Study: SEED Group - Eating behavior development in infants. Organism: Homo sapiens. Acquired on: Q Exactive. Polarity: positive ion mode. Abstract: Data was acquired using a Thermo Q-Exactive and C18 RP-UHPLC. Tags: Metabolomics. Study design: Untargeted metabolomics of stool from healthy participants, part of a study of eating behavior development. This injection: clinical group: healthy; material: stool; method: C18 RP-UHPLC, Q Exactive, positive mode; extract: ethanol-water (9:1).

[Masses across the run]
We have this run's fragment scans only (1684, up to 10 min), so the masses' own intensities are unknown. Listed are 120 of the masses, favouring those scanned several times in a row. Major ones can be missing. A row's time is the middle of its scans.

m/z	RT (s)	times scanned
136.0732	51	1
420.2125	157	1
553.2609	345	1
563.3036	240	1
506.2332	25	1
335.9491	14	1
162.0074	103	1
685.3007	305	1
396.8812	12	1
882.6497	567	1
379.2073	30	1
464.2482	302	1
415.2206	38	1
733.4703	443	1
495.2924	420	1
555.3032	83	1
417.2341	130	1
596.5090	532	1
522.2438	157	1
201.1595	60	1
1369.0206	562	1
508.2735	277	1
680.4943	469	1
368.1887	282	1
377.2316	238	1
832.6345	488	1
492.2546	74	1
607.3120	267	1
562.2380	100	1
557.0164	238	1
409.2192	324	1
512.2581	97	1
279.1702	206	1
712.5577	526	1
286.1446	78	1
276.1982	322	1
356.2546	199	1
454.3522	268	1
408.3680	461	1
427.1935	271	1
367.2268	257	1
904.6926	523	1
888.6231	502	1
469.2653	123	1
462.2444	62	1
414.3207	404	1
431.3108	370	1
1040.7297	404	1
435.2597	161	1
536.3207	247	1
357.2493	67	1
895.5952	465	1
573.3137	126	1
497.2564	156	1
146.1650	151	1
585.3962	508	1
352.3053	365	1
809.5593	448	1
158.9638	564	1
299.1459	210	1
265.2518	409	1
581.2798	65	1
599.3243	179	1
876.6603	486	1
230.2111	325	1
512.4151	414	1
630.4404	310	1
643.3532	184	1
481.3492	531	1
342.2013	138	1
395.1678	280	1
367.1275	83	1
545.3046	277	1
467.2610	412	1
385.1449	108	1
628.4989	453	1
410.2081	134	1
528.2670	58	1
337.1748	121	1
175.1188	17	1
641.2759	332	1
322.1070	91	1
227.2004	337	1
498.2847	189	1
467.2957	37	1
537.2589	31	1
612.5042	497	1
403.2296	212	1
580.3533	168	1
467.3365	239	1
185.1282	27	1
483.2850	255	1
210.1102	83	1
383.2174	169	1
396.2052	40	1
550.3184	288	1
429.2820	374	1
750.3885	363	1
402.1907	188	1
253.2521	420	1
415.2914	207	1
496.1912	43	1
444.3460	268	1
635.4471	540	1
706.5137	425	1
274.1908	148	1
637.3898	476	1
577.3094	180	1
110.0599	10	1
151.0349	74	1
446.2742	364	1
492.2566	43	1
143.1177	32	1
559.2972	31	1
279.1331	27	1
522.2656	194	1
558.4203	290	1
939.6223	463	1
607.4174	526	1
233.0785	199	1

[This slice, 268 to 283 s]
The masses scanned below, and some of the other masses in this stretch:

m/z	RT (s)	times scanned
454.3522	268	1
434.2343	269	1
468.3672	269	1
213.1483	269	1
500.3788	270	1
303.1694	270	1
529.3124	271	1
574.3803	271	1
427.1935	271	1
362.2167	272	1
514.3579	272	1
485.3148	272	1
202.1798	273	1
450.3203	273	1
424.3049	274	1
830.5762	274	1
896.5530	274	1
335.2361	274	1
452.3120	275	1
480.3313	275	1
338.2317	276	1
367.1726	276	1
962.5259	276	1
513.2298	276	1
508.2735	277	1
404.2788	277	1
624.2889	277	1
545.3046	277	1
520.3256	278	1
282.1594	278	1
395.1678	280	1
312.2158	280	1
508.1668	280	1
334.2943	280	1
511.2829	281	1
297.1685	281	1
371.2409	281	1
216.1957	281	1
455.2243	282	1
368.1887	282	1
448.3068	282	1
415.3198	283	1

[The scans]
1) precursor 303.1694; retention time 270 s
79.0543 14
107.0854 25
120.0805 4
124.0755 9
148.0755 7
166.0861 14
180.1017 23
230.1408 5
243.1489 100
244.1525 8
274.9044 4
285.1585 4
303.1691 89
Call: Mass differences fit C2H4O2 to 243.1489. Likely formula C17H22N2O3 ([M+H]+, ion C17H23N2O3+). A better scan would help confirm this. (p = 0.86).
Structure candidates for C17H22N2O3 [M+H]+, most likely first:
CCC1=C(C)C(=O)NC1=Cc1[nH]c(C)c(CCC(=O)O)c1C, p=0.29
CCC1=C(CC)C(=Cc2[nH]cc(CCC(=O)O)c2C)NC1=O, p=0.03
something else, p=0.68

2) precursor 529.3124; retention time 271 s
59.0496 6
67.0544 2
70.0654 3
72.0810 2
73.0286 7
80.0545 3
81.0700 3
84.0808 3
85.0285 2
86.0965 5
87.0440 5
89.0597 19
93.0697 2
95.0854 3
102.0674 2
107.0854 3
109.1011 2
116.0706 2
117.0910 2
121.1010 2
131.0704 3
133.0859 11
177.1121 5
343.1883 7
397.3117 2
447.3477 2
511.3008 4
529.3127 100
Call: Mass differences fit H2O to 511.3008. By mass alone: 89.0597 C4H9O2+, 87.0440 C4H7O2+, 86.0965 C5H12N+, 73.0286 C3H5O2+, 59.0496 C3H7O+. Often a marker: 89.0597 (polyethylene glycol unit), 86.0965 (leucine or isoleucine immonium); isomers are possible. Tentative formulas, best first: C26H45N2O9+ 0.46. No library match.

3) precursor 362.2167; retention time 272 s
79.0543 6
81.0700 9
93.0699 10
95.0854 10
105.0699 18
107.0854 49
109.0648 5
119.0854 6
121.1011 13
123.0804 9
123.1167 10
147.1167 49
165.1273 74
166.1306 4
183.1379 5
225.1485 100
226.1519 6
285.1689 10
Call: Peaks explained: 225.1485 C13H21O3+, 165.1273 C11H17O+, 147.1167 C11H15+. Likely formula C17H28O7 ([M+NH4]+, ion C17H32NO7+). (p = 0.99)

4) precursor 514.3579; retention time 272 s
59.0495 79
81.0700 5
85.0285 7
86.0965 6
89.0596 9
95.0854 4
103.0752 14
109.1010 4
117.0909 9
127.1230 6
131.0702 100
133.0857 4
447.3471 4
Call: Assigned ions: 131.0702 C6H11O3+, 103.0752 C5H11O2+, 59.0495 C3H7O+. Likely formula C24H48O10 ([M+NH4]+, ion C24H52NO10+). (p = 0.94).
Structure candidates for C24H48O10 [M+NH4]+, most likely first:
CC(O)COC(C)COC(C)COC(C)COC(C)COC(C)COC(C)COC(C)C(=O)O (in silico), p=0.16
CC(O)COC(C)COC(C)COC(C)C(=O)OC(C)COC(C)COC(C)COC(C)CO, p=0.08
CC(O)COC(C)COC(C)COC(C)COC(C)COC(C)COC(C)COCCC(=O)O, p=0.04
something else, p=0.72

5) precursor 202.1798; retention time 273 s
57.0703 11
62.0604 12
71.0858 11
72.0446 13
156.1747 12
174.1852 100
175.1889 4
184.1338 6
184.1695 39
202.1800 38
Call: Fragments: 184.1695 C11H22NO+, 174.1852 C10H24NO+. Likely formula C11H23NO2 ([M+H]+, ion C11H24NO2+). (p = 0.99). Likely class: Carboxylic acids and derivatives.
Structure candidates for C11H23NO2 [M+H]+, most likely first:
CCCCCCCCN(C=O)CCO (in silico), p=0.19
something else, p=0.81

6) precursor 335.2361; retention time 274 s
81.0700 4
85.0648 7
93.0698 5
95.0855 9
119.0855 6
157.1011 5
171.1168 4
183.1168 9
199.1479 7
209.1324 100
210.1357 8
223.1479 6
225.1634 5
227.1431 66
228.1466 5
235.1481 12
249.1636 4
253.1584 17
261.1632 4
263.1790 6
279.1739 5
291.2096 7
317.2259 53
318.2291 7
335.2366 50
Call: Assigned product ions: 317.2259 C24H29+, 253.1584 C18H21O+, 227.1431 C16H19O+, 209.1324 C16H17+. Ion formula probably C24H31O+. (p = 0.85)

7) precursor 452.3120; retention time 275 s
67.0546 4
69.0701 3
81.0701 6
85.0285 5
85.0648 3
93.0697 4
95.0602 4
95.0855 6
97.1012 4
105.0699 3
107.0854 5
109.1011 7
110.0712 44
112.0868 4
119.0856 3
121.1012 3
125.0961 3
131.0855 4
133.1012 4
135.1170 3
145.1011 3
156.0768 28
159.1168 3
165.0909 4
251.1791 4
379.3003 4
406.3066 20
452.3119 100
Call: Ion formula probably C24H42N3O5+. (p = 0.57)

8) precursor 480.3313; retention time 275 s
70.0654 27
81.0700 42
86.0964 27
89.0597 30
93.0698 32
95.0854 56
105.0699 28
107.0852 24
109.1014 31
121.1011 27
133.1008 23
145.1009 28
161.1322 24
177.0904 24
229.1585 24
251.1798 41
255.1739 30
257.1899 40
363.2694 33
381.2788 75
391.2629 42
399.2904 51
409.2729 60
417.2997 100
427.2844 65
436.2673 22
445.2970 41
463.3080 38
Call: Assigned product ions: 427.2844 C27H39O4+, 417.2997 C26H41O4+, 409.2729 C27H37O3+, 399.2904 C26H39O3+, 381.2788 C26H37O2+, 95.0854 C7H11+. Composition C27H46NO6+; not identified further. (p = 1.00) Likely class: Steroids and steroid derivatives.

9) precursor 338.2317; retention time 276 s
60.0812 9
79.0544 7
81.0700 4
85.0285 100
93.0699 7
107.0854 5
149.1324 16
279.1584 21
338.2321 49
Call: Fragment formulas: 279.1584 C16H23O4+, 149.1324 C11H17+, 93.0699 C7H9+, 85.0285 C4H5O2+, 79.0544 C6H7+, 60.0812 C3H10N+. Lipid: CAR 12:3 (C19H31NO4, [M+H]+). The chain is known only by its carbons and double bonds.

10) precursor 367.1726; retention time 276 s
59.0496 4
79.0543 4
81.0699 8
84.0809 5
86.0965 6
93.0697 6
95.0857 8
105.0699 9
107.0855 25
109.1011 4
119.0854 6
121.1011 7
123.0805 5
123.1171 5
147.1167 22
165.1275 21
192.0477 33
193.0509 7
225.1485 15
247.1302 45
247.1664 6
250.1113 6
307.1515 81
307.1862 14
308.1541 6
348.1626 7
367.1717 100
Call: Appears at about the same time as scan 3, and together they fit one molecule, C17H28O7, as [M+NH4]+ there and [M+Na]+ here. That would make the ion C17H28NaO7+.

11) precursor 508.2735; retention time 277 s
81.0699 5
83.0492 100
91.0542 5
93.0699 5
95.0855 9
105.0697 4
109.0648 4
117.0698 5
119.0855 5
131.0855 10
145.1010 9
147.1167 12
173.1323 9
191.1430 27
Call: Fragments: 191.1430 C13H19O+, 173.1323 C13H17+, 147.1167 C11H15+, 131.0855 C10H11+, 95.0855 C7H11+, 83.0492 C5H7O+. Likely formula C23H38O11 ([M+NH4]+, ion C23H42NO11+). (p = 0.90)

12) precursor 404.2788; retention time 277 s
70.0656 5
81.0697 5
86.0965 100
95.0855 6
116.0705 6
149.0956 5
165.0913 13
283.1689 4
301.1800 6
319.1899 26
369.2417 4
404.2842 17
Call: Fragment formulas: 319.1899 C19H27O4+, 301.1800 C19H25O3+, 165.0913 C10H13O2+, 95.0855 C7H11+. Composition C24H38NO4+; not identified further. (p = 0.95)

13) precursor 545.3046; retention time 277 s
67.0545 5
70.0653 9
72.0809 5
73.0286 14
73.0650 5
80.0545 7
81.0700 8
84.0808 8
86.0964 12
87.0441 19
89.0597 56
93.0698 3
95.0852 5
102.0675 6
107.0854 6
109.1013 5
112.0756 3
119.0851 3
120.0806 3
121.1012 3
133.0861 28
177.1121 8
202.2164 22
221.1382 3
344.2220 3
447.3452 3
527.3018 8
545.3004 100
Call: By mass alone: 89.0597 C4H9O2+, 87.0441 C4H7O2+, 86.0964 C5H12N+, 73.0286 C3H5O2+, 70.0653 C4H8N+. Often a marker: 89.0597 (polyethylene glycol unit), 86.0964 (leucine or isoleucine immonium), 70.0653 (proline immonium); isomers are possible. Tentative formulas, best first: C26H45N2O10+ 0.08. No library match.

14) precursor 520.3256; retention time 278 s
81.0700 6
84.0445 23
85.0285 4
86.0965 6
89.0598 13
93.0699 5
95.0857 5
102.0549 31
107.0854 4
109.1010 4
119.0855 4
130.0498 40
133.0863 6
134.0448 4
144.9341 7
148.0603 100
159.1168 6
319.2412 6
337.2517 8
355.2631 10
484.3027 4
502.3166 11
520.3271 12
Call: Fragments: 502.3166 C29H44NO6+, 355.2631 C24H35O2+, 148.0603 C5H10NO4+, 130.0498 C5H8NO3+, 102.0549 C4H8NO2+, 84.0445 C4H6NO+. Composition C29H46NO7+; not identified further. (p = 1.00) Likely class: Steroids and steroid derivatives.

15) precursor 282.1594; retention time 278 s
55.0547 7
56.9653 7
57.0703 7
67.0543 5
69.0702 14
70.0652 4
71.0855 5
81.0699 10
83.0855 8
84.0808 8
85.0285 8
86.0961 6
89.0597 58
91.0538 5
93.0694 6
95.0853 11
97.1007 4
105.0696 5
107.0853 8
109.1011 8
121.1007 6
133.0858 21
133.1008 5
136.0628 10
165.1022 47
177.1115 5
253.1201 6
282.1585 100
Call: By mass alone: 165.1022 C9H13N2O+, 95.0853 C7H11+, 89.0597 C4H9O2+, 81.0699 C6H9+, 69.0702 C5H9+. Often a marker: 89.0597 (polyethylene glycol unit); isomers are possible. No formula scored well. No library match.

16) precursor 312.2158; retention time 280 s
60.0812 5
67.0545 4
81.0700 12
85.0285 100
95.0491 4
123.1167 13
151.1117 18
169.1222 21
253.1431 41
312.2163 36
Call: Fragments: 253.1431 C14H21O4+, 85.0285 C4H5O2+. acylcarnitine; CAR 10:2; C17H29NO4; [M+H]+.

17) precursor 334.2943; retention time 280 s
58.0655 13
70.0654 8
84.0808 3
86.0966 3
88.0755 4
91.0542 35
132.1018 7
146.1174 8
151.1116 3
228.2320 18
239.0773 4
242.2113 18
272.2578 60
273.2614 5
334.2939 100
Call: Fragments: 272.2578 C16H34NO2+, 228.2320 C14H30NO+, 91.0542 C7H7+, 58.0655 C3H8N+. Ion formula probably C18H40NO4+. (p = 0.71)

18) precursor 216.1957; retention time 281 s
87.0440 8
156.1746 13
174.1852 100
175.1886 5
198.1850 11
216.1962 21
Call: Assigned product ions: 198.1850 C12H24NO+, 174.1852 C10H24NO+, 156.1746 C10H22N+, 87.0440 C4H7O2+. Composition C12H26NO2+; not identified further. (p = 1.00) Likely class: Carboxylic acids and derivatives.

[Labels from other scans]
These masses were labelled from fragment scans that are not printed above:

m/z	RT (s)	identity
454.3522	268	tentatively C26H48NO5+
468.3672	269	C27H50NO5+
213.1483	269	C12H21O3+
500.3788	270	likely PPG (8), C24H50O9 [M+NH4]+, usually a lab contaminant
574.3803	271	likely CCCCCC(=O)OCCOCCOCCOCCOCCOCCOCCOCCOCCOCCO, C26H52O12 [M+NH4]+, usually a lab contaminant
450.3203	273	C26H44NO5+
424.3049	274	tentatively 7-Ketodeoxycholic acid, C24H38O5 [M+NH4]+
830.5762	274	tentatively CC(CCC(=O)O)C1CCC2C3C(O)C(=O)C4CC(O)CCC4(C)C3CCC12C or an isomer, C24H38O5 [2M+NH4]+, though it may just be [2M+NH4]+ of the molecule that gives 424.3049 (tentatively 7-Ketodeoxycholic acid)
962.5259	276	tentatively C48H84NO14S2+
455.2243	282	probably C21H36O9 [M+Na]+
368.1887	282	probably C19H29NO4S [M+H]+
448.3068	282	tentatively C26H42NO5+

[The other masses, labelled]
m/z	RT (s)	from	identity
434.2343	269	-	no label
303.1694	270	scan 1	probably C17H22N2O3 [M+H]+
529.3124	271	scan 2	no label
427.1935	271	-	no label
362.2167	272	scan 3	probably C17H28O7 [M+NH4]+
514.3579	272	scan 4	probably C24H48O10 [M+NH4]+
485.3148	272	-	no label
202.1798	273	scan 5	probably C11H23NO2 [M+H]+
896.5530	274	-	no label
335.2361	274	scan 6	tentatively C24H31O+
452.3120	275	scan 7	tentatively C24H42N3O5+
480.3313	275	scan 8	C27H46NO6+
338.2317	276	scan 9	CAR 12:3, C19H31NO4 [M+H]+
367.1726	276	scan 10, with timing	probably [M+Na]+ of the molecule that gives 362.2167 (C17H28O7)
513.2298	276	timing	probably [M+Na]+ of the molecule that gives 508.2735 (C23H38O11)
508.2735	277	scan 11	probably C23H38O11 [M+NH4]+
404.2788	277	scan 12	C24H38NO4+
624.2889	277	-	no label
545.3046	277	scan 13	no label
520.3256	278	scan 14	C29H46NO7+
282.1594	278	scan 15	no label
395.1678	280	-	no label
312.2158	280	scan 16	CAR 10:2, C17H29NO4 [M+H]+
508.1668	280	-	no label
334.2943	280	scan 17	tentatively C18H40NO4+
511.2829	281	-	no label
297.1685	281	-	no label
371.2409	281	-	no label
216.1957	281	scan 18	C12H26NO2+
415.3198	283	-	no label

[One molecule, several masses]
- At 272 s, 2 masses probably come from one molecule, C17H28O7: 362.2167 [M+NH4]+ and 367.1726 [M+Na]+.
- At 277 s, 2 masses probably come from one molecule, C23H38O11: 508.2735 [M+NH4]+ and 513.2298 [M+Na]+.